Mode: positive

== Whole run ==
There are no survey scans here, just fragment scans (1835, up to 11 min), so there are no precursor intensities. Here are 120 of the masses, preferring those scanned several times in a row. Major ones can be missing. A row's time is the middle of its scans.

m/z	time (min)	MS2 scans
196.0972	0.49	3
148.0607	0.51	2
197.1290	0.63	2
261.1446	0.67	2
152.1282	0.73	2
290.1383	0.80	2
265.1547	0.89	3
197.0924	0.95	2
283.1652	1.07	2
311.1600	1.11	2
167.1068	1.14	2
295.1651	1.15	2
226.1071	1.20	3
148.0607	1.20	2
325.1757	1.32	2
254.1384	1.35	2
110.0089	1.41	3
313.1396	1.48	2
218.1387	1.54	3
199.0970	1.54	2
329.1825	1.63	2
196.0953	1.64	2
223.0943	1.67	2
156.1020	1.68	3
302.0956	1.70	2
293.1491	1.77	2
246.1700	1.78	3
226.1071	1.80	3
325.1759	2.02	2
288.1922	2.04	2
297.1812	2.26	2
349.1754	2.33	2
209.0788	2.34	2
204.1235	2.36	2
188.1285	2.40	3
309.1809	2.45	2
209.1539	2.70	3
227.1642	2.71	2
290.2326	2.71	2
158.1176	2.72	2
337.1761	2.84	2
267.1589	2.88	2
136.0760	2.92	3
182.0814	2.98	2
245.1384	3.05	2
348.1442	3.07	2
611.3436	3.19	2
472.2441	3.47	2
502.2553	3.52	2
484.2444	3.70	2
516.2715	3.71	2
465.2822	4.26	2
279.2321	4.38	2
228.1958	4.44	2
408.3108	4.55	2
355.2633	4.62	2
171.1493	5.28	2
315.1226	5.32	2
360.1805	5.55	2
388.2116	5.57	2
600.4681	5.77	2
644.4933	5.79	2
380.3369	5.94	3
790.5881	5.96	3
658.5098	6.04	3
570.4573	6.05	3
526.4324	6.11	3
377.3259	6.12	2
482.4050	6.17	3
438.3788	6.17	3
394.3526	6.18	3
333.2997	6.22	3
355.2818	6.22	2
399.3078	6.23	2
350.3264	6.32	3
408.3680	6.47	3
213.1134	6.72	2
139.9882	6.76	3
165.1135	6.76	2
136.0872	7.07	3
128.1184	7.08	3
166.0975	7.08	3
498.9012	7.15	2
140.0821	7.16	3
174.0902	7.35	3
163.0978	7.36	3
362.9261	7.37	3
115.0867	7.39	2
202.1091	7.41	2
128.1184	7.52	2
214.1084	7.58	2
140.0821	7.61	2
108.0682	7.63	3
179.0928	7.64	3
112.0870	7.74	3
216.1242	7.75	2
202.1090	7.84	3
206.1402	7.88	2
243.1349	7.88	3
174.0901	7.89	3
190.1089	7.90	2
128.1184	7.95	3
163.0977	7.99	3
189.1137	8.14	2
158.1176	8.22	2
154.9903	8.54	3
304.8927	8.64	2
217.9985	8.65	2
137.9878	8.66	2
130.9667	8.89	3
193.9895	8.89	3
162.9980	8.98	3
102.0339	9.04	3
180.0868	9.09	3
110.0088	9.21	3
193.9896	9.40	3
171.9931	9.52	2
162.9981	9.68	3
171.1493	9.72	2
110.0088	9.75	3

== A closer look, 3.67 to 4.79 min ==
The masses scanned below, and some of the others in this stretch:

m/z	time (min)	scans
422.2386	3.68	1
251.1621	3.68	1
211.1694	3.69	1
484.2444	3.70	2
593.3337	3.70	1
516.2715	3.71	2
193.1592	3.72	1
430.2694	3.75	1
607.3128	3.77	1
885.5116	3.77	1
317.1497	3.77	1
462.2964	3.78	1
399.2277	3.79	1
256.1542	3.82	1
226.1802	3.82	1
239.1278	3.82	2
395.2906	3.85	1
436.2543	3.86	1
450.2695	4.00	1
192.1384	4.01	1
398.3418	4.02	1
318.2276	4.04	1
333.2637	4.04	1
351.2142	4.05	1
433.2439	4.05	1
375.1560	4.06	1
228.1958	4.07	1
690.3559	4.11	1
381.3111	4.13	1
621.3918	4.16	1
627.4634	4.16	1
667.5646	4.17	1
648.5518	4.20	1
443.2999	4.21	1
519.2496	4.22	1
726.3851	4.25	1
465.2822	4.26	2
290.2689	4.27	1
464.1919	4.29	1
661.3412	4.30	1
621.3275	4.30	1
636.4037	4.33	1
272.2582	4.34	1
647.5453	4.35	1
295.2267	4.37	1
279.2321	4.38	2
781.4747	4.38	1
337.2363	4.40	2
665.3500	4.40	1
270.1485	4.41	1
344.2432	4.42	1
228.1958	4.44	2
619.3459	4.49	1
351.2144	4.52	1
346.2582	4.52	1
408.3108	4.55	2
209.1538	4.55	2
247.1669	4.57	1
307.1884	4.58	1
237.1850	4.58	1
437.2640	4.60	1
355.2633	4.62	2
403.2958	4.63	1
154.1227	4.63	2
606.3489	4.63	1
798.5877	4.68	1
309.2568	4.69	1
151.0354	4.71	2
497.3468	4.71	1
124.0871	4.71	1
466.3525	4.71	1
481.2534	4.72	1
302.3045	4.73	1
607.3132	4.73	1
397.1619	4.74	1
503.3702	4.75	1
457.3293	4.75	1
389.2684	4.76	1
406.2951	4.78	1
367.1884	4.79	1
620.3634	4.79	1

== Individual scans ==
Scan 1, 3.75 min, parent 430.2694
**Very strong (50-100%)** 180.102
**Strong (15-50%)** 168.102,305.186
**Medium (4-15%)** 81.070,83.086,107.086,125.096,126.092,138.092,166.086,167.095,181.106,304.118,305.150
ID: Low-mass fragments fit 168.102 C9H14NO2+, 166.086 C9H12NO2+, 138.092 C8H12NO+, 126.092 C7H12NO+, 125.096 C8H13O+, 107.086 C8H11+, 83.086 C6H11+, 81.070 C6H9+. Candidate ion formulas, none certain: C24H36N3O4+, score 0.08.

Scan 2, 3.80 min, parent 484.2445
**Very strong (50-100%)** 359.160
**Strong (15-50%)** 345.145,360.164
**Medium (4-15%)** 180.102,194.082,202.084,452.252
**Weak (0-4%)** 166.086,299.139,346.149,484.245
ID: Ion formula C26H34N3O6+; adduct and structure open. Estimated probability 0.91.
Peak assignments: 180.102: C10H14NO2+ | 194.082: C10H12NO3+ | 345.145: C18H21N2O5+ | 359.160: C19H23N2O5+ | 484.245: precursor

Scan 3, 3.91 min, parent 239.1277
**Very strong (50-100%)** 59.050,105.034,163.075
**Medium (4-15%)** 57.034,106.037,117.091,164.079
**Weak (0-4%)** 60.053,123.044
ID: Likely formula C13H18O4 ([M+H]+, ion C13H19O4+). Estimated probability 0.99. Likely class: Benzene and substituted derivatives.
Chance of each structure for C13H18O4 [M+H]+: 1-(1-hydroxypropan-2-yloxy)propan-2-yl benzoate, CC(CO)OCC(C)OC(=O)c1ccccc1 (5%) | 3-(3-hydroxypropoxy)propyl benzoate, O=C(OCCCOCCCO)c1ccccc1 (4%) | 1-(2-hydroxypropoxy)propan-2-yl benzoate, CC(O)COCC(C)OC(=O)c1ccccc1 (3%) | other (88%)
Peak assignments: 57.034: C3H5O+ | 59.050: C3H7O+ | 105.034: C7H5O+ | 117.091: C6H13O2+ | 163.075: C10H11O2+ (loss of C3H8O2)

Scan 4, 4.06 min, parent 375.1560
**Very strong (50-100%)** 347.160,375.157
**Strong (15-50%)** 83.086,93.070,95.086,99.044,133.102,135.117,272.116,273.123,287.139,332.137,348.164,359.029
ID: Precursor loses CO to 347.160. Low-mass fragments fit 135.117 C10H15+, 133.102 C10H13+, 99.044 C5H7O2+, 95.086 C7H11+, 93.070 C7H9+, 83.086 C6H11+. Candidate ion formulas, none certain: C19H23N2O6+, score 0.12.

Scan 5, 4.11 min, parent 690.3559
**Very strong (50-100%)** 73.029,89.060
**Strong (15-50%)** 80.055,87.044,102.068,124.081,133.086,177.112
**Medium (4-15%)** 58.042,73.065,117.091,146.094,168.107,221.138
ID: Low-mass fragments fit 133.086 C6H13O3+, 117.091 C6H13O2+, 89.060 C4H9O2+, 87.044 C4H7O2+, 73.065 C4H9O+, 73.029 C3H5O2+. Commonly read as 133.086 (polyethylene glycol unit), 89.060 (polyethylene glycol unit), though other structures fit.

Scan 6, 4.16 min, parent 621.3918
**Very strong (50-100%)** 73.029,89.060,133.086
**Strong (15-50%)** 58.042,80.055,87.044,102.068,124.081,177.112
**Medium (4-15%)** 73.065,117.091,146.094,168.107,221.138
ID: Low-mass fragments fit 133.086 C6H13O3+, 117.091 C6H13O2+, 89.060 C4H9O2+, 87.044 C4H7O2+, 73.065 C4H9O+, 73.029 C3H5O2+. Commonly read as 133.086 (polyethylene glycol unit), 89.060 (polyethylene glycol unit), though other structures fit.

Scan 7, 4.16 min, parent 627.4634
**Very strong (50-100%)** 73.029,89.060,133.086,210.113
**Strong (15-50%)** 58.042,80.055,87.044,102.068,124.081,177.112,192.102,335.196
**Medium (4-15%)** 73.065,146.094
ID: Low-mass fragments fit 133.086 C6H13O3+, 89.060 C4H9O2+, 87.044 C4H7O2+, 73.065 C4H9O+, 73.029 C3H5O2+. Commonly read as 133.086 (polyethylene glycol unit), 89.060 (polyethylene glycol unit), though other structures fit.

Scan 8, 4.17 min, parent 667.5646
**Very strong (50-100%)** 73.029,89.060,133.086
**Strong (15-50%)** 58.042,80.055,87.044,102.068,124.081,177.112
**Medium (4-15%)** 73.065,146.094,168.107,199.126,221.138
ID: Low-mass fragments fit 133.086 C6H13O3+, 89.060 C4H9O2+, 87.044 C4H7O2+, 73.065 C4H9O+, 73.029 C3H5O2+. Commonly read as 133.086 (polyethylene glycol unit), 89.060 (polyethylene glycol unit), though other structures fit.

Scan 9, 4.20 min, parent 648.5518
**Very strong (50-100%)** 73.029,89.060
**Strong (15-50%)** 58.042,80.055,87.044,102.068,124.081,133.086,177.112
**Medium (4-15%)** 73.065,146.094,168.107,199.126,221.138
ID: Low-mass fragments fit 133.086 C6H13O3+, 89.060 C4H9O2+, 87.044 C4H7O2+, 73.065 C4H9O+, 73.029 C3H5O2+. Commonly read as 133.086 (polyethylene glycol unit), 89.060 (polyethylene glycol unit), though other structures fit.

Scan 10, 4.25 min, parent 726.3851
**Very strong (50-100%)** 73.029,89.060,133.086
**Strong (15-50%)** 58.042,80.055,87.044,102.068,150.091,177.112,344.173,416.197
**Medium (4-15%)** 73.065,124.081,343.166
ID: Low-mass fragments fit 150.091 C9H12NO+, 133.086 C6H13O3+, 89.060 C4H9O2+, 87.044 C4H7O2+, 73.065 C4H9O+, 73.029 C3H5O2+. Commonly read as 133.086 (polyethylene glycol unit), 89.060 (polyethylene glycol unit), though other structures fit.

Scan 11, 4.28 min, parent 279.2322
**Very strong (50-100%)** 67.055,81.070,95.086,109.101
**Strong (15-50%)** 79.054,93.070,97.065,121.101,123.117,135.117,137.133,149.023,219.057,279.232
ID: Ion formula C18H31O2+; adduct and structure open. Estimated probability 1.00. Likely class: Fatty Acyls.
Peak assignments: 67.055: C5H7+ | 79.054: C6H7+ | 81.070: C6H9+ | 93.070: C7H9+ | 95.086: C7H11+ | 97.065: C6H9O+ | 109.101: C8H13+ | 121.101: C9H13+ | 123.117: C9H15+ | 135.117: C10H15+ | 137.133: C10H17+ | 279.232: precursor

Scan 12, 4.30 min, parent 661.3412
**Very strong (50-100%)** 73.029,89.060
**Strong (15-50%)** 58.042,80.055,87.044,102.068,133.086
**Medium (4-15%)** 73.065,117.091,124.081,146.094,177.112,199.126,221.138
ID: Low-mass fragments fit 133.086 C6H13O3+, 117.091 C6H13O2+, 89.060 C4H9O2+, 87.044 C4H7O2+, 73.065 C4H9O+, 73.029 C3H5O2+. Commonly read as 133.086 (polyethylene glycol unit), 89.060 (polyethylene glycol unit), though other structures fit.

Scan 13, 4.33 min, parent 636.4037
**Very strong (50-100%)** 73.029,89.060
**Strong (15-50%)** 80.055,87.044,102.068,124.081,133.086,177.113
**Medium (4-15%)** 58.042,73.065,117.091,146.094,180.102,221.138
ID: Low-mass fragments fit 133.086 C6H13O3+, 117.091 C6H13O2+, 89.060 C4H9O2+, 87.044 C4H7O2+, 73.065 C4H9O+, 73.029 C3H5O2+. Commonly read as 133.086 (polyethylene glycol unit), 89.060 (polyethylene glycol unit), though other structures fit.

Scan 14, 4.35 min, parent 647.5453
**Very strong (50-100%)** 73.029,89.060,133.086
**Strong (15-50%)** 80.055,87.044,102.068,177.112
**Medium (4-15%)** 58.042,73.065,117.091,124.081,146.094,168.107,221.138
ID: Candidate ion formulas, none certain: C37H75O8+, score 0.54. Top candidate: [M+H]+ of C37H74O8. If C37H75O8+: fragment formulas: 117.091 C6H13O2+, 87.044 C4H7O2+, 73.065 C4H9O+, 73.029 C3H5O2+.

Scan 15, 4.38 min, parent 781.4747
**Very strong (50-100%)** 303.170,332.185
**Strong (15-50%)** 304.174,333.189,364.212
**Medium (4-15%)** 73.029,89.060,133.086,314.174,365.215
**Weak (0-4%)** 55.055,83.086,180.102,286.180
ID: Low-mass fragments fit 133.086 C6H13O3+, 89.060 C4H9O2+, 73.029 C3H5O2+.

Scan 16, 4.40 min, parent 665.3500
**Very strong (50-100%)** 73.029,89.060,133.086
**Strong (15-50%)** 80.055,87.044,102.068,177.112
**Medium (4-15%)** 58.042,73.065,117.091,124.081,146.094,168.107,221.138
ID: Low-mass fragments fit 133.086 C6H13O3+, 117.091 C6H13O2+, 89.060 C4H9O2+, 87.044 C4H7O2+, 73.065 C4H9O+, 73.029 C3H5O2+. Commonly read as 133.086 (polyethylene glycol unit), 89.060 (polyethylene glycol unit), though other structures fit.

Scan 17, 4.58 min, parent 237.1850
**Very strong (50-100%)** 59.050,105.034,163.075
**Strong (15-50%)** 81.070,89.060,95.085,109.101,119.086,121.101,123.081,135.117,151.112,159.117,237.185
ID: Likely formula C15H24O2 ([M+H]+, ion C15H25O2+). Estimated probability 0.86.
Peak assignments: 59.050: C3H7O+ | 81.070: C6H9+ | 95.085: C7H11+ | 105.034: C7H5O+ | 109.101: C8H13+ | 119.086: C9H11+ | 121.101: C9H13+ | 123.081: C8H11O+ | 135.117: C10H15+ | 151.112: C10H15O+ (loss of C5H10O) | 159.117: C12H15+ | 237.185: precursor

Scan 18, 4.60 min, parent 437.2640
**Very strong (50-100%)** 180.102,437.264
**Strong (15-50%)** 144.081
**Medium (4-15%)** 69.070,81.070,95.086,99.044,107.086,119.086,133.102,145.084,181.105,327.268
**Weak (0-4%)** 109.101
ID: Low-mass fragments fit 144.081 C10H10N+, 133.102 C10H13+, 119.086 C9H11+, 109.101 C8H13+, 107.086 C8H11+, 99.044 C5H7O2+, 95.086 C7H11+, 81.070 C6H9+, 69.070 C5H9+. Candidate ion formulas, none certain: C23H37N2O6+, score 0.12.

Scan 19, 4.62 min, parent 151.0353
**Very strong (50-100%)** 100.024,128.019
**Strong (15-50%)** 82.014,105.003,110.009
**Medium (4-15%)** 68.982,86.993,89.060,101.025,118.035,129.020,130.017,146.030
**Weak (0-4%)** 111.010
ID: Probably not a sample metabolite as such: magnesium adduct ion, MgC5H7N2O2+. Estimated probability 0.79.

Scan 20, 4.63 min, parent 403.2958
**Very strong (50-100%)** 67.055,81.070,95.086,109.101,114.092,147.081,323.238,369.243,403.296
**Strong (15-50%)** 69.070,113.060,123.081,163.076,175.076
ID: Ion formula probably C24H39N2O3+. A better scan would help confirm this. Estimated probability 0.72.
Peak assignments: 67.055: C5H7+ | 69.070: C5H9+ | 81.070: C6H9+ | 95.086: C7H11+ | 109.101: C8H13+ | 113.060: C6H9O2+ | 114.092: C6H12NO+ | 123.081: C8H11O+ | 147.081: C10H11O+ | 163.076: C10H11O2+ | 175.076: C11H11O2+ | 323.238: C23H31O+ | 403.296: precursor

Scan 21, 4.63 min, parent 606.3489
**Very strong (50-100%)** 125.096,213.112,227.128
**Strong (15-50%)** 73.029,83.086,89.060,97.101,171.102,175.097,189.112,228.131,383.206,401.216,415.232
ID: Ion formula probably C29H52NO12+.
Peak assignments: 73.029: C3H5O2+ | 83.086: C6H11+ | 89.060: C4H9O2+ | 97.101: C7H13+ | 125.096: C8H13O+ | 171.102: C9H15O3+ | 175.097: C8H15O4+ | 189.112: C9H17O4+ | 213.112: C11H17O4+ | 227.128: C12H19O4+ | 383.206: C20H31O7+ | 401.216: C20H33O8+ | 415.232: C21H35O8+

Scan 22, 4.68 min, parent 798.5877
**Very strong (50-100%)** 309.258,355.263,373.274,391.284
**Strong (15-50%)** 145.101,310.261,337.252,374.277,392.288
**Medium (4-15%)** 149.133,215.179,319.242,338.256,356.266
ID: Likely 12-Ketolithocholic acid, CC(CCC(=O)O)C1CCC2C3CCC4CC(O)CCC4(C)C3CC(=O)C12C or a close isomer (C24H38O4, [2M+NH4]+). Estimated probability 0.77. Likely class: Steroids and steroid derivatives. This ion alone may not settle the call.
Peak assignments: 145.101: C11H13+ | 149.133: C11H17+ | 215.179: C16H23+ | 309.258: C23H33+ | 319.242: C24H31+ | 337.252: C24H33O+ | 355.263: C24H35O2+ | 373.274: C24H37O3+ | 391.284: C24H39O4+

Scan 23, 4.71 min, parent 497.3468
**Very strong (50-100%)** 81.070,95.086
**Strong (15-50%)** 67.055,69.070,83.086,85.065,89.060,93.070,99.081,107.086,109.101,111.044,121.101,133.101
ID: Ion formula probably C28H49O7+. A better scan would help confirm this. Estimated probability 0.71.
Peak assignments: 67.055: C5H7+ | 69.070: C5H9+ | 81.070: C6H9+ | 83.086: C6H11+ | 85.065: C5H9O+ | 93.070: C7H9+ | 95.086: C7H11+ | 99.081: C6H11O+ | 107.086: C8H11+ | 109.101: C8H13+ | 111.044: C6H7O2+ | 121.101: C9H13+ | 133.101: C10H13+

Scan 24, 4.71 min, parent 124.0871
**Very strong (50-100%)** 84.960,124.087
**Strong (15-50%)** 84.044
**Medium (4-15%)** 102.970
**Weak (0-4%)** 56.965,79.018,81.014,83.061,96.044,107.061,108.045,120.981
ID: Ion formula probably C6H10N3+. This spectrum alone may not be enough to confirm it.

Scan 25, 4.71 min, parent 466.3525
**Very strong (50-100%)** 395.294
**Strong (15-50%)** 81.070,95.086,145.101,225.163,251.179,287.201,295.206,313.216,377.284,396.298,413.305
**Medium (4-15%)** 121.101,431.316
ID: Likely formula C27H44O5 ([M+NH4]+, ion C27H48NO5+). Estimated probability 0.96. Likely class: Steroids and steroid derivatives.
Chance of each structure for C27H44O5 [M+NH4]+: 3alpha,12alpha-Dihydroxy-7-oxo-5beta-cholestan-26-oic acid, CC(CCCC(C)C1CCC2C3C(=O)CC4CC(O)CCC4(C)C3CC(O)C12C)C(=O)O (15%) | CC1(C)CCC(C(C)(O)C2CCC3(O)C4=CCC5CC(O)C(O)CC5(C)C4CCC23C)O1 (4%) | other (81%)
Peak assignments: 81.070: C6H9+ | 95.086: C7H11+ | 121.101: C9H13+ | 145.101: C11H13+ | 225.163: C17H21+ | 251.179: C19H23+ | 377.284: C27H37O+ | 395.294: C27H39O2+ | 413.305: C27H41O3+ (loss of 2 H2O + NH3) | 431.316: C27H43O4+ (loss of H2O + NH3)

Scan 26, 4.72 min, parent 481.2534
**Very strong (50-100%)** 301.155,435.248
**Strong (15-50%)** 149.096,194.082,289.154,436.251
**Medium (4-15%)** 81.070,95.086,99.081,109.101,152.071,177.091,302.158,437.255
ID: Precursor loses CH2O2 to 435.248. Candidate ion formulas, none certain: C24H37N2O8+, score 0.52; C28H37N2O3S+, score 0.14. Top candidate: [M+H]+ of C24H36N2O8. If C24H37N2O8+: assigned product ions: 435.248 C23H35N2O6+, 301.155 C17H21N2O3+, 289.154 C16H21N2O3+, 194.082 C10H12NO3+, 177.091 C11H13O2+, 152.071 C8H10NO2+, 149.096 C10H13O+, 109.101 C8H13+, 99.081 C6H11O+, 95.086 C7H11+, 81.070 C6H9+.

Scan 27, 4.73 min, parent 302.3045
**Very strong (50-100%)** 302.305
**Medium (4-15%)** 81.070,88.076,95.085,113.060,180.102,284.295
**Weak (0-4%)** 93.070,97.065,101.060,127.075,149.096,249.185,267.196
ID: Ion formula C18H40NO2+; adduct and structure open. A better scan would help confirm this. Estimated probability 0.97.
Peak assignments: 81.070: C6H9+ | 93.070: C7H9+ | 95.085: C7H11+ | 97.065: C6H9O+ | 101.060: C5H9O2+ | 284.295: C18H38NO+ (loss of H2O) | 302.305: precursor

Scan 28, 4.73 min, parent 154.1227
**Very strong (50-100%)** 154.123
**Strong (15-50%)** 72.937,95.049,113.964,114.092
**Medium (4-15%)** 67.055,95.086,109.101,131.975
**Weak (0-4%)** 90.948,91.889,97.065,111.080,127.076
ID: Ion formula probably C9H16NO+.

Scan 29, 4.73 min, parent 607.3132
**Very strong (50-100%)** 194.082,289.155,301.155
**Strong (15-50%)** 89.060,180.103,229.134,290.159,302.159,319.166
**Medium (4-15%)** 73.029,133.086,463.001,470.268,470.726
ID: Ion formula probably C33H43N4O7+. Estimated probability 0.68. Likely class: Tetrapyrroles and derivatives.
Chance of each structure for C33H42N4O7 [M+H]+: CCC1=C(C)C(Cc2[nH]c(Cc3[nH]c(C=C4NC(=O)C(CO)C4CC)c(C)c3CCC(=O)O)c(CCC(=O)O)c2C)=NC1=O (13%) | C=CC1=C(C)C(Cc2[nH]c(Cc3[nH]c(C=C4NC(=O)C(C)C4CC)c(C)c3CC(O)C(=O)O)c(CCC(=O)O)c2C)NC1=O (6%) | CCC1=C(C)C(Cc2[nH]c(CC3=C(CCC(=O)O)C(=CO)C(C=C4NC(=O)C(C)C4CC)N3)c(CCC(=O)O)c2C)=NC1=O (4%) | other (77%)
Peak assignments: 73.029: C3H5O2+ | 180.103: C10H14NO2+ | 194.082: C10H12NO3+ | 229.134: C14H17N2O+ | 289.155: C16H21N2O3+ | 301.155: C17H21N2O3+ | 319.166: C17H23N2O4+

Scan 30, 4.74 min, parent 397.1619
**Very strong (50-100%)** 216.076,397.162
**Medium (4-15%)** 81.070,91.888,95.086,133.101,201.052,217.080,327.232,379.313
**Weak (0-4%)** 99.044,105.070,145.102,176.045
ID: Likely C=CCc1cc(OC)c(OC(C)C(O)c2ccc(O)c(OC)c2)c(OC)c1 (C21H26O6, [M+Na]+). Estimated probability 0.73.
Chance of each structure for C21H26O6 [M+Na]+: C=CCc1cc(OC)c(OC(C)C(O)c2ccc(O)c(OC)c2)c(OC)c1 (73%) | C=CCc1cc(OC)c(OC(C)C(O)c2cc(O)cc(OC)c2)c(OC)c1 (3%) | other (24%)
Peak assignments: 81.070: C6H9+ | 95.086: C7H11+ | 133.101: C10H13+ | 201.052: C10H10NaO3+ | 216.076: C11H13NaO3+• | 397.162: precursor

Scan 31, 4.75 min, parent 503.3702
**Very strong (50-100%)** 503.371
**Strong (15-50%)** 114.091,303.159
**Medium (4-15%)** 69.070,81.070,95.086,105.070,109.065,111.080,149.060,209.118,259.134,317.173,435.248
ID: Ion formula probably C29H52NaO5+. This spectrum alone may not be enough to confirm it. Estimated probability 0.59.
Peak assignments: 69.070: C5H9+ | 81.070: C6H9+ | 95.086: C7H11+ | 105.070: C8H9+ | 109.065: C7H9O+ | 111.080: C7H11O+ | 149.060: C9H9O2+ | 209.118: C12H17O3+ | 317.173: C17H26NaO4+ | 503.371: precursor

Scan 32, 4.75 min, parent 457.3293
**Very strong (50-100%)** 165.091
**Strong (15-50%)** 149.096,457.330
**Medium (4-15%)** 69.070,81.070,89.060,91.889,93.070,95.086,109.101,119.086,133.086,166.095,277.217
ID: Likely formula C27H46O4 ([M+Na]+, ion C27H46NaO4+). A better scan would help confirm this. Estimated probability 0.85.
Peak assignments: 69.070: C5H9+ | 81.070: C6H9+ | 93.070: C7H9+ | 95.086: C7H11+ | 109.101: C8H13+ | 119.086: C9H11+ | 149.096: C10H13O+ | 165.091: C10H13O2+ | 277.217: C18H29O2+ | 457.330: precursor

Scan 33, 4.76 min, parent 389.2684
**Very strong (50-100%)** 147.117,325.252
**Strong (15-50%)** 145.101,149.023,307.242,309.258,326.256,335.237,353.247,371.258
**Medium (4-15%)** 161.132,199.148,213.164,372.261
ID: Ion formula C24H37O4+; adduct and structure open. Estimated probability 1.00. Likely class: Steroids and steroid derivatives.
Peak assignments: 145.101: C11H13+ | 147.117: C11H15+ | 149.023: C8H5O3+ | 161.132: C12H17+ | 199.148: C15H19+ | 213.164: C16H21+ | 307.242: C23H31+ | 309.258: C23H33+ (loss of CH4O4) | 325.252: C23H33O+ (loss of CH2O2 + H2O) | 335.237: C24H31O+ (loss of 3 H2O) | 353.247: C24H33O2+ (loss of 2 H2O) | 371.258: C24H35O3+ (loss of H2O)

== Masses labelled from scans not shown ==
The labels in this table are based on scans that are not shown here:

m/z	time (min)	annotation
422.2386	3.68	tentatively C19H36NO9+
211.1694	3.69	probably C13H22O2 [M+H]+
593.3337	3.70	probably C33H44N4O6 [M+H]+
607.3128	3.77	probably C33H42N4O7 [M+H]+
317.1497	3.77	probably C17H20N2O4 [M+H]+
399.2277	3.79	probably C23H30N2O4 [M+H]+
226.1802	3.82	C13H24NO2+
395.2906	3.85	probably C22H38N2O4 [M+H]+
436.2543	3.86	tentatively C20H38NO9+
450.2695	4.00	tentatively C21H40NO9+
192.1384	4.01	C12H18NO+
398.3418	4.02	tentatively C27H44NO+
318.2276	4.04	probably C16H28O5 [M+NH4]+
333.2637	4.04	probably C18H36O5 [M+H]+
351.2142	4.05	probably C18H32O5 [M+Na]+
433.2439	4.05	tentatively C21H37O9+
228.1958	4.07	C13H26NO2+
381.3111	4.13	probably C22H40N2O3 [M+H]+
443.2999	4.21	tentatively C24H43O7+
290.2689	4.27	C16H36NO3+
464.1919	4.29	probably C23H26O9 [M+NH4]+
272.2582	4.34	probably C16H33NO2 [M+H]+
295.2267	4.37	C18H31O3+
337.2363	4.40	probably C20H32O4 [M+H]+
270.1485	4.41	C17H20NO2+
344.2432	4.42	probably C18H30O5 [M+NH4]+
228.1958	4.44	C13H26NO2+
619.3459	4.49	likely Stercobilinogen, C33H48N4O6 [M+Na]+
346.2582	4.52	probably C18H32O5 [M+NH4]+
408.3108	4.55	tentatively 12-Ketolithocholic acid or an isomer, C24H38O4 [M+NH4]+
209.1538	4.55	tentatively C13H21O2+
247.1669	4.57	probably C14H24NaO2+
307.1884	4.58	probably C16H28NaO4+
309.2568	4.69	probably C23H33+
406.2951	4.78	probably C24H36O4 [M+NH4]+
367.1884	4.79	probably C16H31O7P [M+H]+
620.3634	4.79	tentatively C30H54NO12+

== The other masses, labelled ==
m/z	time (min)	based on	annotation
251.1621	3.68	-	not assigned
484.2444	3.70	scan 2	C26H34N3O6+
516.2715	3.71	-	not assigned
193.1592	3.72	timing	probably [M+H-H2O]+ of the molecule that gives 211.1694 (C13H22O2)
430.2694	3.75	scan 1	not assigned
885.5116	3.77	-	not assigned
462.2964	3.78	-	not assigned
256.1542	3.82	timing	probably [M+NH4]+ of the molecule that gives 239.1278 (C13H18O4)
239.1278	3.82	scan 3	probably C13H18O4 [M+H]+
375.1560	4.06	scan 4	not assigned
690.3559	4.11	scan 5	not assigned
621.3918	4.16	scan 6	not assigned
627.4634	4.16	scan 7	not assigned
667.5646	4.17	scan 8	not assigned
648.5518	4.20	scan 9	not assigned
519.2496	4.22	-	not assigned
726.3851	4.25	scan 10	not assigned
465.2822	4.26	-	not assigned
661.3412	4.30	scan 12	not assigned
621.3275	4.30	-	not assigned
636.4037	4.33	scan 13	not assigned
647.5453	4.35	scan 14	not assigned
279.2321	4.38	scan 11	C18H31O2+
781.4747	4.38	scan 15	not assigned
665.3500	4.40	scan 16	not assigned
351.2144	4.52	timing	probably [M+Na]+ of the molecule that gives 346.2582 (C18H32O5)
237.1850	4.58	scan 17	probably C15H24O2 [M+H]+
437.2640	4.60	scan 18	not assigned
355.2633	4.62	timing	probably [M+H-2H2O]+ of the molecule that gives 798.5877 (likely 12-Ketolithocholic acid or an isomer)
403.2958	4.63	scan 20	tentatively C24H39N2O3+
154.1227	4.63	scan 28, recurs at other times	tentatively C9H16NO+ (perhaps background, or a peak's tail)
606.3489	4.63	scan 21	tentatively C29H52NO12+
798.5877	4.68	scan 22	likely 12-Ketolithocholic acid or an isomer, C24H38O4 [2M+NH4]+
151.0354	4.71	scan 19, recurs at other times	probably a magnesium adduct ion (perhaps background, or a peak's tail)
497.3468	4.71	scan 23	tentatively C28H49O7+
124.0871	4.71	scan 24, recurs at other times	tentatively C6H10N3+ (perhaps background, or a peak's tail)
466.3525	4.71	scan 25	probably C27H44O5 [M+NH4]+
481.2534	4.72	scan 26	not assigned
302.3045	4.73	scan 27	probably C18H40NO2+
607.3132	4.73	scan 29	tentatively C33H43N4O7+
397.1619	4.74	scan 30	likely C=CCc1cc(OC)c(OC(C)C(O)c2ccc(O)c(OC)c2)c(OC)c1, C21H26O6 [M+Na]+
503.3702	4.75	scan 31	tentatively C29H52NaO5+
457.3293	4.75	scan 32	probably C27H46O4 [M+Na]+
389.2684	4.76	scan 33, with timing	probably [M+H]+ of the molecule that gives 406.2951 (C24H36O4)

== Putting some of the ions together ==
- At 3.69 min, 2 masses probably come from one molecule, C13H22O2: 211.1694 [M+H]+ and 193.1592 [M+H-H2O]+.
- At 3.82 min, 2 masses probably come from one molecule, C13H18O4: 239.1278 [M+H]+ and 256.1542 [M+NH4]+.
- At 4.52 min, 2 masses probably come from one molecule, C18H32O5: 346.2582 [M+NH4]+ and 351.2144 [M+Na]+.
- At 4.68 min, 2 masses probably come from one molecule, likely 12-Ketolithocholic acid or an isomer (C24H38O4): 798.5877 [2M+NH4]+ and 355.2633 [M+H-2H2O]+.
- At 4.78 min, 2 masses probably come from one molecule, C24H36O4: 406.2951 [M+NH4]+ and 389.2684 [M+H]+.